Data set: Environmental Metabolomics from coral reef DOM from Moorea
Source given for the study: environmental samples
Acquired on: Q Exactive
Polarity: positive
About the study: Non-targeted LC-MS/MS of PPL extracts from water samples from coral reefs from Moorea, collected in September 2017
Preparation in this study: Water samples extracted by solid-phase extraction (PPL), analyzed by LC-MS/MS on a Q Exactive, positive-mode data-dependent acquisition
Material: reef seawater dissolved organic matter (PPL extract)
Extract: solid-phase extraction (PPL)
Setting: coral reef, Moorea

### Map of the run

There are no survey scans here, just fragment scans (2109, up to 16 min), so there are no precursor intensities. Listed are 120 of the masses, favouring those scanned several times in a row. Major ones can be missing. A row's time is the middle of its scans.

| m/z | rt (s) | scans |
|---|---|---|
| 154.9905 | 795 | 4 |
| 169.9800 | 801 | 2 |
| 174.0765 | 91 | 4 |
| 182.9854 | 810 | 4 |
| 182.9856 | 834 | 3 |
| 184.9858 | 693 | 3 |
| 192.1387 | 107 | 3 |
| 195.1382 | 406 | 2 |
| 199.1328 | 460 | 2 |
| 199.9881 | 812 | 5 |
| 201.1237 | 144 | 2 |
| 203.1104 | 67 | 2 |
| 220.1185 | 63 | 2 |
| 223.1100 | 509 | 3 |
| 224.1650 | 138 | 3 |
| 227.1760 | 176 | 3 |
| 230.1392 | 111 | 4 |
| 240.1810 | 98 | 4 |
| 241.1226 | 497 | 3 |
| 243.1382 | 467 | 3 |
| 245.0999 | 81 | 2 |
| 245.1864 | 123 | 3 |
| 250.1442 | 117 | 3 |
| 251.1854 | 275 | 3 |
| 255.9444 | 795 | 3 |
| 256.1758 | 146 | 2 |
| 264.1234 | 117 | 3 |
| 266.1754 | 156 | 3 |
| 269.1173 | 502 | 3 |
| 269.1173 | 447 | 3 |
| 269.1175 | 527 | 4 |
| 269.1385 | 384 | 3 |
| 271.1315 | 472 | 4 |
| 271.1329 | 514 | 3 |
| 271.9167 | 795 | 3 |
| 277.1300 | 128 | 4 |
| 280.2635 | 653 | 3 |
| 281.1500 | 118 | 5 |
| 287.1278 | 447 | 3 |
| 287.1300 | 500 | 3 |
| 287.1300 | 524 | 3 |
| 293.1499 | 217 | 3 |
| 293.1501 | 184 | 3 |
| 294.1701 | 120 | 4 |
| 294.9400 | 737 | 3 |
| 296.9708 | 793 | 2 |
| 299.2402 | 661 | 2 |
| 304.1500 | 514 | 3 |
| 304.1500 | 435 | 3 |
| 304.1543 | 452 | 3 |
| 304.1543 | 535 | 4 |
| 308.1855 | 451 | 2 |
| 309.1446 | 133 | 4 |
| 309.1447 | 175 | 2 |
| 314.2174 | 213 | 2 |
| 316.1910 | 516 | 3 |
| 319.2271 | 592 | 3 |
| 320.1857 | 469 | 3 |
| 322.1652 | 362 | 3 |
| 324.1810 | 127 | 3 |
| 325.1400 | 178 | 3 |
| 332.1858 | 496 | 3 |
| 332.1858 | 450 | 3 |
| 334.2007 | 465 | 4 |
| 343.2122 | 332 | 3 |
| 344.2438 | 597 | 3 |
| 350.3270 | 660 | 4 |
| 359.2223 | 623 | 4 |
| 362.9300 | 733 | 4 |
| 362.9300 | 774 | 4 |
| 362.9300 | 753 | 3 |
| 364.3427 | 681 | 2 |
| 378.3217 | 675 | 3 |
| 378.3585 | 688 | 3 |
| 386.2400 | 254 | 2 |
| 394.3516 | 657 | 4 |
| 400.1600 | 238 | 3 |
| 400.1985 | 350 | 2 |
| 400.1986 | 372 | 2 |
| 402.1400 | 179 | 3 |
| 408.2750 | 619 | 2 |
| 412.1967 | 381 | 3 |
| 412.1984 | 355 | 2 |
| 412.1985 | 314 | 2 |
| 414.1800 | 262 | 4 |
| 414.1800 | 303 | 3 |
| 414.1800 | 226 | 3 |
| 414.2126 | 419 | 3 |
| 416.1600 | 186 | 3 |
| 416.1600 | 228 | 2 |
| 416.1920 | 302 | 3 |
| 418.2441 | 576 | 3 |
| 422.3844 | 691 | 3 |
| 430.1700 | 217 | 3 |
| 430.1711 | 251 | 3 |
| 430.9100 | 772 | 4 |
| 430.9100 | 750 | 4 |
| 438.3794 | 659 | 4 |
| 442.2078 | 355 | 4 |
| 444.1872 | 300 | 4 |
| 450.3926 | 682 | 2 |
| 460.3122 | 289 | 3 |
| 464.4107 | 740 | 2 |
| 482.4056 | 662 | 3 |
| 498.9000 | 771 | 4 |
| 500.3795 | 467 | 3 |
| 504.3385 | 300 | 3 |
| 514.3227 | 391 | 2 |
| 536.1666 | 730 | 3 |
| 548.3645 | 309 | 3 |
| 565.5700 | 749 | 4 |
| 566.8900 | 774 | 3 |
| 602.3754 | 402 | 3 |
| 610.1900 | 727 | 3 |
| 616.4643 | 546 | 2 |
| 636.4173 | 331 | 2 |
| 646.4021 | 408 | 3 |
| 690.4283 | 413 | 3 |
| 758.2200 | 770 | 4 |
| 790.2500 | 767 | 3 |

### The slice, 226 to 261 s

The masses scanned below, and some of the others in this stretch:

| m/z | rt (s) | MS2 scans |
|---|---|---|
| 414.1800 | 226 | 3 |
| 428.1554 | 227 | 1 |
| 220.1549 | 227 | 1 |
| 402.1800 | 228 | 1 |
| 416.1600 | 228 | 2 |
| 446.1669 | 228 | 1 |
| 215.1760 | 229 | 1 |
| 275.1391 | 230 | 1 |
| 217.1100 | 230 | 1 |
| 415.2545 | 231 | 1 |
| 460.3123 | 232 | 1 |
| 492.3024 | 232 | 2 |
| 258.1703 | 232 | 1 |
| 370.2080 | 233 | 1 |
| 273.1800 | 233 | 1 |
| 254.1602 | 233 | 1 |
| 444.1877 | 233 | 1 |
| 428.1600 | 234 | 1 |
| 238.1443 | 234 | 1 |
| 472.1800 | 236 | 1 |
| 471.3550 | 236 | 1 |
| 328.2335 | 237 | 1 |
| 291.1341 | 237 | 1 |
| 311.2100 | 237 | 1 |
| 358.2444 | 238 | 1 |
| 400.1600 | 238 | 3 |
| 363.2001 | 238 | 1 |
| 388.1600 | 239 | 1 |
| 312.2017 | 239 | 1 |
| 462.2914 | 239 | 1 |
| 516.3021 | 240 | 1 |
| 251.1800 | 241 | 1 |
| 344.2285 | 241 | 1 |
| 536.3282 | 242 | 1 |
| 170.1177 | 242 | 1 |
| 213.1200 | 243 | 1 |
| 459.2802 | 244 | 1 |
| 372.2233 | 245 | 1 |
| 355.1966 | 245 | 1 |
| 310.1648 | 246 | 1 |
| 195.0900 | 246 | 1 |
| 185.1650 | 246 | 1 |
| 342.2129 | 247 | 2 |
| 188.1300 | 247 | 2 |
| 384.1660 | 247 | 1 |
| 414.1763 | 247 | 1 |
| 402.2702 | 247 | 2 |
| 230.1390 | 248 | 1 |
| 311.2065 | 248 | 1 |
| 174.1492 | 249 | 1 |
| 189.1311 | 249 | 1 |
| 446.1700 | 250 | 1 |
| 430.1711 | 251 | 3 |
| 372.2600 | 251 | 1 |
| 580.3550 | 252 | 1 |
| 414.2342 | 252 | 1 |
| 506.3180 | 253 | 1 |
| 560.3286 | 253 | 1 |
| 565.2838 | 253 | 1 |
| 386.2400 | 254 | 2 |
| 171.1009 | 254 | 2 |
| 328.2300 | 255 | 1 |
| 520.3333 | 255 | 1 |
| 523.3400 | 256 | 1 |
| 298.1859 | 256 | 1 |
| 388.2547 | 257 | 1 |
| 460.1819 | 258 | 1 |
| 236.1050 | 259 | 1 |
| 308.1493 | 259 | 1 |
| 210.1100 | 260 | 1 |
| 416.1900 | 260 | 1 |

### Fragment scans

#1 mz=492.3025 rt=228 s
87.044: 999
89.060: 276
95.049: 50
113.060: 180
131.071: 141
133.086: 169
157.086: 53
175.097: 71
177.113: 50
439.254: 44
Tentatively OCCOCCOCCOCCOCCOOCCOCCOCCOCCOCCO or a related isomer (C20H42O12, [M+NH4]+). Class: Organooxygen compounds.
Assigned peaks: 87.044: C4H7O2+ | 89.060: C4H9O2+ | 95.049: C6H7O+ | 113.060: C6H9O2+ | 131.071: C6H11O3+ | 133.086: C6H13O3+ | 157.086: C8H13O3+ | 175.097: C8H15O4+ | 177.113: C8H17O4+ | 439.254: C20H39O10+ (loss of 2 H2O + NH3)
Chance of each structure for C20H42O12 [M+NH4]+: OCCOCCOCCOCCOCCOOCCOCCOCCOCCOCCO 0.20 | none of these 0.80

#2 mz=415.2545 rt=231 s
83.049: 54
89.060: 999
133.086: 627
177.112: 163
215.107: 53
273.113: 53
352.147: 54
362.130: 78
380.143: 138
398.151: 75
[M+H]+ of C18H38O10, probably Nonaethylene glycol, OCCOCCOCCOCCOCCOCCOCCOCCOCCO. Class: Organooxygen compounds.
Assigned peaks: 83.049: C5H7O+ | 89.060: C4H9O2+ (*CCOCCO) | 133.086: C6H13O3+ (*CCOCCOCCO) | 177.112: C8H17O4+ (*CCOCCOCCOCCO) | 215.107: C14H15O2+
Chance of each structure for C18H38O10 [M+H]+: Nonaethylene glycol, OCCOCCOCCOCCOCCOCCOCCOCCOCCO 0.83 | none of these 0.17

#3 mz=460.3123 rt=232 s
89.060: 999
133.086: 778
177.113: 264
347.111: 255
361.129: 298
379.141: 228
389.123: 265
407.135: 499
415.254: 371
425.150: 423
Best ion formula, uncertain: C20H46NO10+. A better scan would help confirm this. Some main peaks are unassigned, so the spectrum may be mixed.

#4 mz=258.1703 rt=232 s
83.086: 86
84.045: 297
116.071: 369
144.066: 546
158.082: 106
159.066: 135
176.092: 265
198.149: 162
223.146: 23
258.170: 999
The ion is C13H24NO4+. Class: Carboxylic acids and derivatives.
Assigned peaks: 83.086: C6H11+ | 84.045: C4H6NO+ | 116.071: C5H10NO2+ | 144.066: C6H10NO3+ | 158.082: C7H12NO3+ | 159.066: C7H11O4+ (loss of C6H13N) | 176.092: C7H14NO4+ (loss of C6H10) | 198.149: C11H20NO2+ (loss of C2H4O2) | 258.170: precursor

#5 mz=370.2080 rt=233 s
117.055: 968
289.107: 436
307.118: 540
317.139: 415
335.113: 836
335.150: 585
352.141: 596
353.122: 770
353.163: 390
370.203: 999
Small ions: 117.055 C5H9O3+.

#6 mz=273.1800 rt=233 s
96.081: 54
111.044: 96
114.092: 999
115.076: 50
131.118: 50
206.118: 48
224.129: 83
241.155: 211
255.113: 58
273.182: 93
Likely formula C13H24N2O4 ([M+H]+, ion C13H25N2O4+). Class: Fatty Acyls.
Assigned peaks: 96.081: C6H10N+ | 111.044: C6H7O2+ | 114.092: C6H12NO+ | 115.076: C6H11O2+ | 131.118: C6H15N2O+ | 206.118: C12H16NO2+ | 224.129: C12H18NO3+ | 241.155: C12H21N2O3+ (loss of CH4O) | 273.182: precursor
Chance of each structure for C13H24N2O4 [M+H]+: NC(=O)CCCCCNC(=O)CCCCCC(=O)O (in silico) 0.07 | COC(=O)CCCCC(=O)NCCCCCC(N)=O (in silico) 0.05 | none of these 0.88

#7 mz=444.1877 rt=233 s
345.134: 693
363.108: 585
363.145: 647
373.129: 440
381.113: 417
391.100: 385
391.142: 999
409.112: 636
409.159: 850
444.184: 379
Likely formula C20H26O10 ([M+NH4]+, ion C20H30NO10+). A better scan would help confirm this.
Assigned peaks: 345.134: C19H21O6+ | 363.108: C18H19O8+ | 363.145: C19H23O7+ | 373.129: C20H21O7+ | 444.184: precursor

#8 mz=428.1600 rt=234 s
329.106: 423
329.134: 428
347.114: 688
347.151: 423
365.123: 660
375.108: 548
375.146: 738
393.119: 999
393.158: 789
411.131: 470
Likely metal adduct ion.

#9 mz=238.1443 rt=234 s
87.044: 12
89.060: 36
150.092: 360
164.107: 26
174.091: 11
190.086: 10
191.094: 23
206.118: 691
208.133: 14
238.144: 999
The ion is C13H20NO3+.
Assigned peaks: 150.092: C9H12NO+ (loss of C4H8O2) | 206.118: C12H16NO2+ (loss of CH4O) | 238.144: precursor

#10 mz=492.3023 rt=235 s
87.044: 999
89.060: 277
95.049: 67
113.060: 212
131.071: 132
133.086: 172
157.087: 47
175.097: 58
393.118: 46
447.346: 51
Tentatively OCCOCCOCCOCCOCCOOCCOCCOCCOCCOCCO or a related isomer (C20H42O12, [M+NH4]+). Class: Organooxygen compounds.
Assigned peaks: 87.044: C4H7O2+ | 89.060: C4H9O2+ | 95.049: C6H7O+ | 113.060: C6H9O2+ | 131.071: C6H11O3+ | 133.086: C6H13O3+ | 157.087: C8H13O3+ | 175.097: C8H15O4+
Chance of each structure for C20H42O12 [M+NH4]+: OCCOCCOCCOCCOCCOOCCOCCOCCOCCOCCO 0.20 | none of these 0.80

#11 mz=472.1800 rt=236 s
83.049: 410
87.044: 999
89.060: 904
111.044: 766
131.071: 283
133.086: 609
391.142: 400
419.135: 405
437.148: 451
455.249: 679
The ion is C21H30NO11+.
Assigned peaks: 83.049: C5H7O+ | 87.044: C4H7O2+ | 89.060: C4H9O2+ | 111.044: C6H7O2+ | 131.071: C6H11O3+ | 133.086: C6H13O3+ | 419.135: C21H23O9+ (loss of 2 H2O + NH3)

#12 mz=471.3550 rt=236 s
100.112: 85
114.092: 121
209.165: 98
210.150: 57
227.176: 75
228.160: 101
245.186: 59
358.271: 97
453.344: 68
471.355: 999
[M+H]+ of C24H46N4O5, probably NCCCCCC(=O)NCCCCCC(=O)NCCCCCC(=O)NCCCCCC(=O)O. Class: Fatty Acyls.
Assigned peaks: 100.112: C6H14N+ | 114.092: C6H12NO+ (*C(=O)CCCCCN) | 209.165: C12H21N2O+ | 210.150: C12H20NO2+ | 227.176: C12H23N2O2+ (*C(=O)CCCCCNC(=O)CCCCCN) | 228.160: C12H22NO3+ (*CCCCCC(=O)NCCCCCC(=O)O) | 245.186: C12H25N2O3+ (*NCCCCCC(=O)NCCCCCC(=O)O) | 358.271: C18H36N3O4+ (*NCCCCCC(=O)NCCCCCC(=O)NCCCCCC(=O)O) | 453.344: C24H45N4O4+ (loss of H2O) | 471.355: precursor
Chance of each structure for C24H46N4O5 [M+H]+: NCCCCCC(=O)NCCCCCC(=O)NCCCCCC(=O)NCCCCCC(=O)O 0.74 | none of these 0.26

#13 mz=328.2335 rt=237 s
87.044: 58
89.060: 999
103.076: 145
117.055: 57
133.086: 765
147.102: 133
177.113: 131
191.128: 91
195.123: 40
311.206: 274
Likely formula C14H30O7 ([M+NH4]+, ion C14H34NO7+). Class: Organooxygen compounds.
Assigned peaks: 87.044: C4H7O2+ | 89.060: C4H9O2+ | 103.076: C5H11O2+ | 117.055: C5H9O3+ | 133.086: C6H13O3+ | 147.102: C7H15O3+ | 177.113: C8H17O4+ | 195.123: C8H19O5+ | 311.206: C14H31O7+ (loss of NH3)
Chance of each structure for C14H30O7 [M+NH4]+: OCCCOCCOCCOCCOCCOCCCO 0.10 | OCCCOCCCOCCOCCOCCOCCO (in silico) 0.05 | CC(O)COC(C)COCCOCCOCCOCCO (in silico) 0.04 | none of these 0.81

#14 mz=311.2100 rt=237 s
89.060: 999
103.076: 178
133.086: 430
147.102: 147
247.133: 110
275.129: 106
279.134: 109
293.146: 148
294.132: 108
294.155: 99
Small ions: 147.102 C7H15O3+, 133.086 C6H13O3+, 103.076 C5H11O2+, 89.060 C4H9O2+. Often a marker: 133.086 (polyethylene glycol unit), 89.060 (polyethylene glycol unit); isomers are possible.

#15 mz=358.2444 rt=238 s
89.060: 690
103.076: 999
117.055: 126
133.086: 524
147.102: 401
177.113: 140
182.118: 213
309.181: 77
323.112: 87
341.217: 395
The ion is C15H36NO8+.
Assigned peaks: 89.060: C4H9O2+ | 103.076: C5H11O2+ | 117.055: C5H9O3+ | 133.086: C6H13O3+ | 147.102: C7H15O3+ | 177.113: C8H17O4+ | 182.118: C10H16NO2+ | 341.217: C15H33O8+ (loss of NH3)

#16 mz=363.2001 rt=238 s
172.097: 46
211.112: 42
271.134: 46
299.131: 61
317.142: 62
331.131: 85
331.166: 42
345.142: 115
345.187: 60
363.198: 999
Best ion formula, uncertain: C15H32NaO8+. Another ion of the same compound would help confirm this.

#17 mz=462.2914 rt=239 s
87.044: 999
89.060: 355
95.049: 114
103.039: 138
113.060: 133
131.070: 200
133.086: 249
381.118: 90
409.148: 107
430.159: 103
Best ion formula, uncertain: C19H44NO11+.
Assigned peaks: 87.044: C4H7O2+ | 89.060: C4H9O2+ | 95.049: C6H7O+ | 103.039: C4H7O3+ | 113.060: C6H9O2+ | 131.070: C6H11O3+ | 133.086: C6H13O3+
Chance of each structure for C19H40O11 [M+NH4]+: COC(O)COCCOCCOCCOCCOCCOCCOCCOCCO 0.18 | OCCOCCOCCOCCOCCOCCOCCOCCOCCOCO 0.05 | none of these 0.77

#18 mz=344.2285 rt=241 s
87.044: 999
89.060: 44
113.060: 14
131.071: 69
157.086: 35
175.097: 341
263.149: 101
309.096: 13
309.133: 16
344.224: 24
[M+NH4]+ of C14H30O8; best candidate, uncertain: heptaethylene glycol, OCCOCCOCCOCCOCCOCCOCCO.
Assigned peaks: 87.044: C4H7O2+ | 89.060: C4H9O2+ | 131.071: C6H11O3+ | 175.097: C8H15O4+ | 263.149: C12H23O6+
Chance of each structure for C14H30O8 [M+NH4]+: heptaethylene glycol, OCCOCCOCCOCCOCCOCCOCCO 0.68 | none of these 0.32

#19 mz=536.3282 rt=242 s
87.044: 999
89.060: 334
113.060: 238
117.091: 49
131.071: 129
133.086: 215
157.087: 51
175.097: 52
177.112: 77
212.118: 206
Likely formula C22H46O13 ([M+NH4]+, ion C22H50NO13+). Class: Organooxygen compounds.
Assigned peaks: 87.044: C4H7O2+ | 89.060: C4H9O2+ | 113.060: C6H9O2+ | 117.091: C6H13O2+ | 131.071: C6H11O3+ | 133.086: C6H13O3+ | 157.087: C8H13O3+ | 175.097: C8H15O4+ | 177.112: C8H17O4+

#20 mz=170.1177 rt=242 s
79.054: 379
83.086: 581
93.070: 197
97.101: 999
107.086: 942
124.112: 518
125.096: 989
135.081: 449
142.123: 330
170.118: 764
The ion is C9H16NO2+.
Assigned peaks: 79.054: C6H7+ (loss of C3H9NO2) | 83.086: C6H11+ (loss of C3H5NO2) | 93.070: C7H9+ (loss of C2H7NO2) | 97.101: C7H13+ (loss of C2H3NO2) | 107.086: C8H11+ (loss of CH5NO2) | 124.112: C8H14N+ (loss of CH2O2) | 125.096: C8H13O+ (loss of CH3NO) | 135.081: C9H11O+ (loss of H2O + NH3) | 142.123: C8H16NO+ (loss of CO) | 170.118: precursor

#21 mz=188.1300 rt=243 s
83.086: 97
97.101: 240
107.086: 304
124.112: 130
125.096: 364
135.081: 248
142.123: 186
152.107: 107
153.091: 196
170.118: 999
Likely formula C9H17NO3 ([M+H]+, ion C9H18NO3+).
Assigned peaks: 83.086: C6H11+ | 97.101: C7H13+ (loss of C2H5NO3) | 107.086: C8H11+ | 124.112: C8H14N+ (loss of CH2O2 + H2O) | 125.096: C8H13O+ (loss of CH5NO2) | 135.081: C9H11O+ (loss of 2 H2O + NH3) | 142.123: C8H16NO+ (loss of CH2O2) | 152.107: C9H14NO+ (loss of 2 H2O) | 153.091: C9H13O2+ (loss of H2O + NH3) | 170.118: C9H16NO2+ (loss of H2O)

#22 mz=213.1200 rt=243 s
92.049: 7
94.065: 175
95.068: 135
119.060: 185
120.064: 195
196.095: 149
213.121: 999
No confident match or formula.

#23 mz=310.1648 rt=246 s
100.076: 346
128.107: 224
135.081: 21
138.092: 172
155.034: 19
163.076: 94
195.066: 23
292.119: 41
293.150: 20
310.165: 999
Best ion formula, uncertain: C16H24NO5+.
Assigned peaks: 100.076: C5H10NO+ | 128.107: C7H14NO+ | 135.081: C9H11O+ | 138.092: C8H12NO+ | 155.034: C7H7O4+ | 163.076: C10H11O2+ | 195.066: C10H11O4+ | 310.165: precursor

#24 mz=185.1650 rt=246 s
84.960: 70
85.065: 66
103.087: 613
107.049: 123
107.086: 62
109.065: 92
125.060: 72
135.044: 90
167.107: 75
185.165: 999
The ion is C10H21N2O+.
Assigned peaks: 85.065: C5H9O+ | 103.087: C4H11N2O+ (loss of C6H10) | 107.086: C8H11+ | 185.165: precursor

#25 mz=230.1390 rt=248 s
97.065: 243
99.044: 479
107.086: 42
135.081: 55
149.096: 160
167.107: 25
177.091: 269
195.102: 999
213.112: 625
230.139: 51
The ion is C11H20NO4+. Class: Lactones.
Assigned peaks: 97.065: C6H9O+ | 99.044: C5H7O2+ | 107.086: C8H11+ | 135.081: C9H11O+ | 149.096: C10H13O+ | 177.091: C11H13O2+ (loss of 2 H2O + NH3) | 195.102: C11H15O3+ (loss of H2O + NH3) | 213.112: C11H17O4+ (loss of NH3) | 230.139: precursor

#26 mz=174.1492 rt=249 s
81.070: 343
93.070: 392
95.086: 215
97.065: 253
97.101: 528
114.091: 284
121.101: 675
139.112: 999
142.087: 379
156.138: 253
Likely formula C9H19NO2 ([M+H]+, ion C9H20NO2+). Class: Fatty Acyls.
Assigned peaks: 81.070: C6H9+ | 93.070: C7H9+ | 95.086: C7H11+ | 97.065: C6H9O+ | 97.101: C7H13+ (loss of C2H7NO2) | 114.091: C6H12NO+ (loss of C3H8O) | 121.101: C9H13+ (loss of 2 H2O + NH3) | 139.112: C9H15O+ (loss of H2O + NH3) | 156.138: C9H18NO+ (loss of H2O)

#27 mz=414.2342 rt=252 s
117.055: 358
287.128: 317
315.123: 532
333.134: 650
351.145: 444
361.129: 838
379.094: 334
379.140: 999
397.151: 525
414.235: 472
Small ions: 117.055 C5H9O3+.

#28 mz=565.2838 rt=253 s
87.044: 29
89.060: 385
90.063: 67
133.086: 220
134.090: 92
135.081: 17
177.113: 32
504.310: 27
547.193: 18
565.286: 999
Likely formula C24H46O13 ([M+Na]+, ion C24H46NaO13+). Another ion of the same compound would help confirm this.
Assigned peaks: 87.044: C4H7O2+ | 89.060: C4H9O2+ | 133.086: C6H13O3+ | 135.081: C9H11O+ | 177.113: C8H17O4+ | 565.286: precursor

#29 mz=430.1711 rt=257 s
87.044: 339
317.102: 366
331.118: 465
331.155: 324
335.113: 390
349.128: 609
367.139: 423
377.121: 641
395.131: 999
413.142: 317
Likely formula C19H24O10 ([M+NH4]+, ion C19H28NO10+).
Assigned peaks: 87.044: C4H7O2+ | 317.102: C17H17O6+ | 331.118: C18H19O6+ | 335.113: C17H19O7+ | 349.128: C18H21O7+ | 367.139: C18H23O8+ (loss of CH5NO2)

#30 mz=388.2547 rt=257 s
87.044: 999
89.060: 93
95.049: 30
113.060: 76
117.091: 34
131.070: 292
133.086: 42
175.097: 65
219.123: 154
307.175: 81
[M+NH4]+ of C16H34O9; best candidate, uncertain: Octaethylene glycol, OCCOCCOCCOCCOCCOCCOCCOCCO. Class: Organooxygen compounds.
Assigned peaks: 87.044: C4H7O2+ | 89.060: C4H9O2+ | 113.060: C6H9O2+ | 131.070: C6H11O3+ | 133.086: C6H13O3+ | 175.097: C8H15O4+ | 307.175: C14H27O7+
Chance of each structure for C16H34O9 [M+NH4]+: Octaethylene glycol, OCCOCCOCCOCCOCCOCCOCCOCCO 0.59 | none of these 0.41

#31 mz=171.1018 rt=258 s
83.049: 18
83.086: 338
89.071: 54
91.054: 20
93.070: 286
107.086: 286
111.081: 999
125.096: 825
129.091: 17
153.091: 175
Likely formula C9H14O3 ([M+H]+, ion C9H15O3+). Class: Lactones.
Assigned peaks: 83.086: C6H11+ (loss of C3H4O3) | 93.070: C7H9+ (loss of C2H6O3) | 107.086: C8H11+ (loss of CH2O2 + H2O) | 111.081: C7H11O+ (loss of C2H4O2) | 125.096: C8H13O+ (loss of CH2O2) | 153.091: C9H13O2+ (loss of H2O)

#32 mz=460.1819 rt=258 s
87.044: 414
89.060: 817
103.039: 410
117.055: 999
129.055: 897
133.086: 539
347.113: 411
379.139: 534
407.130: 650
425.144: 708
Likely formula C20H26O11 ([M+NH4]+, ion C20H30NO11+).
Assigned peaks: 87.044: C4H7O2+ | 89.060: C4H9O2+ | 103.039: C4H7O3+ | 117.055: C5H9O3+ | 129.055: C6H9O3+ | 133.086: C6H13O3+ | 347.113: C18H19O7+ | 379.139: C19H23O8+ | 425.144: C20H25O10+ (loss of H2O + NH3)

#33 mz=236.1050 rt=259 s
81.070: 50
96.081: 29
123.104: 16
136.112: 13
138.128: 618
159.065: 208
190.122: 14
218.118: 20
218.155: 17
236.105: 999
Mass differences fit H3PO4 to 138.128. Small ions: 138.128 C9H16N+, 81.070 C6H9+.

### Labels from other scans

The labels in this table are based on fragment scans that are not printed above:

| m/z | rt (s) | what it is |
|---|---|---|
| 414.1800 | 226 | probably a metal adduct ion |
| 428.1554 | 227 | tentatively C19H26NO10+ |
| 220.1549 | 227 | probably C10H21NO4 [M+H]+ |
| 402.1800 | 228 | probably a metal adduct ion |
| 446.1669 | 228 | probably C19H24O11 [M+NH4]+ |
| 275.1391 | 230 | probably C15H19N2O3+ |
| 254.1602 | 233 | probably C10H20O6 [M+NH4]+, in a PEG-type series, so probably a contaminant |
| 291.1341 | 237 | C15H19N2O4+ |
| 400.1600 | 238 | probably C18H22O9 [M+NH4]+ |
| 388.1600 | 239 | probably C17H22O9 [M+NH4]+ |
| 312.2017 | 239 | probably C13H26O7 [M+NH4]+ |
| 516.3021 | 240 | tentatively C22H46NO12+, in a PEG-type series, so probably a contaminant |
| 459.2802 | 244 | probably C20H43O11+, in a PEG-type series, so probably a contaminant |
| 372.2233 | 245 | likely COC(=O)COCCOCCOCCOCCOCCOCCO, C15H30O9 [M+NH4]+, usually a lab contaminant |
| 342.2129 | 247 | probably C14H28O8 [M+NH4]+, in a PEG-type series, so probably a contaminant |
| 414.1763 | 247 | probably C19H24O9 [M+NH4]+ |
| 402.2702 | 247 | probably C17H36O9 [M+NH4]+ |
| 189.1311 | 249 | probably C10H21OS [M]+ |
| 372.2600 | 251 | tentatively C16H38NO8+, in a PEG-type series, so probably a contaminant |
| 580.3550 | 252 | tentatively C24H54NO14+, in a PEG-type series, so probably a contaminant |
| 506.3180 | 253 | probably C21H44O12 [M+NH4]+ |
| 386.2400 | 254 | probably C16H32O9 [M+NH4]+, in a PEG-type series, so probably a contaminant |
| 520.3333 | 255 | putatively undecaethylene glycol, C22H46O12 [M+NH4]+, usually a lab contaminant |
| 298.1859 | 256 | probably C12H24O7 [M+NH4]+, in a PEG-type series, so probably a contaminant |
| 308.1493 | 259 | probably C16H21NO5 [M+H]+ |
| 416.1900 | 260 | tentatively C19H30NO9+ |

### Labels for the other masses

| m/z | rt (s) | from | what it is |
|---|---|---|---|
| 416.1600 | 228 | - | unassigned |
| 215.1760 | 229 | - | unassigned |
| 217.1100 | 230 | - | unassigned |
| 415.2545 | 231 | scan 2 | likely Nonaethylene glycol, C18H38O10 [M+H]+, usually a lab contaminant |
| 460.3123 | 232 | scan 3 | tentatively C20H46NO10+ (the spectrum may be mixed), in a PEG-type series, so probably a contaminant |
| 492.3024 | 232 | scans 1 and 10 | tentatively OCCOCCOCCOCCOCCOOCCOCCOCCOCCOCCO or an isomer, C20H42O12 [M+NH4]+, usually a lab contaminant |
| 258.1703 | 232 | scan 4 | C13H24NO4+ |
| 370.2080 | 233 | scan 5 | unassigned |
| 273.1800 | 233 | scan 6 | probably C13H24N2O4 [M+H]+ |
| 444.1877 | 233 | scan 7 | probably C20H26O10 [M+NH4]+ |
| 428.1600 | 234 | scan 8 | probably a metal adduct ion |
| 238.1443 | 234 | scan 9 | C13H20NO3+ |
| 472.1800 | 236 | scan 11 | C21H30NO11+ |
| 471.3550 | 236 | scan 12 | likely NCCCCCC(=O)NCCCCCC(=O)NCCCCCC(=O)NCCCCCC(=O)O, C24H46N4O5 [M+H]+, usually a lab contaminant |
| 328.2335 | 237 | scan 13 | probably C14H30O7 [M+NH4]+, in a PEG-type series, so probably a contaminant |
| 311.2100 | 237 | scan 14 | unassigned |
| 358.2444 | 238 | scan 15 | C15H36NO8+ |
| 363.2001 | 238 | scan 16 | tentatively C15H32NaO8+ |
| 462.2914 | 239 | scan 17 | tentatively C19H44NO11+ |
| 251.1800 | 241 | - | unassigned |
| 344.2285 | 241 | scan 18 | tentatively heptaethylene glycol, C14H30O8 [M+NH4]+, usually a lab contaminant |
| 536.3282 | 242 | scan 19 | probably C22H46O13 [M+NH4]+, in a PEG-type series, so probably a contaminant |
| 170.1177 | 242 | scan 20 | C9H16NO2+ |
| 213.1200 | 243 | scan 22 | unassigned |
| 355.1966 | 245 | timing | probably [M+H]+ of the molecule that gives 372.2233 (likely COC(=O)COCCOCCOCCOCCOCCOCCO), usually a lab contaminant |
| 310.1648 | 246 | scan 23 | tentatively C16H24NO5+ |
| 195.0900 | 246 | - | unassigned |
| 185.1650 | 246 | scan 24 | C10H21N2O+ |
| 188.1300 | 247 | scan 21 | probably C9H17NO3 [M+H]+ |
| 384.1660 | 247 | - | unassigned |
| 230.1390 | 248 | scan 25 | C11H20NO4+ |
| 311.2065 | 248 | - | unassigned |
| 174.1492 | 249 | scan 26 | probably C9H19NO2 [M+H]+ |
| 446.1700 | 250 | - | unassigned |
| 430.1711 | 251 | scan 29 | probably C19H24O10 [M+NH4]+ |
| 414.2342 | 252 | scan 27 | unassigned |
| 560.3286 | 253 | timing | probably [M+NH4]+ of the molecule that gives 565.2838 (C24H46O13) |
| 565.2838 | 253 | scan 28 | probably C24H46O13 [M+Na]+ |
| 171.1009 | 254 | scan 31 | probably C9H14O3 [M+H]+ |
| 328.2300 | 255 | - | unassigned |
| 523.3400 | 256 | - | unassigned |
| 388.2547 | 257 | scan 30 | tentatively Octaethylene glycol, C16H34O9 [M+NH4]+, usually a lab contaminant |
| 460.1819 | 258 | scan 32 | probably C20H26O11 [M+NH4]+ |
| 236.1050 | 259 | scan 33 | unassigned |
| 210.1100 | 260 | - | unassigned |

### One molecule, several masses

- At 245 s, 2 masses probably come from one molecule, likely COC(=O)COCCOCCOCCOCCOCCOCCO (C15H30O9), usually a lab contaminant: 372.2233 [M+NH4]+ and 355.1966 [M+H]+.
- At 253 s, 2 masses probably come from one molecule, C24H46O13: 565.2838 [M+Na]+ and 560.3286 [M+NH4]+.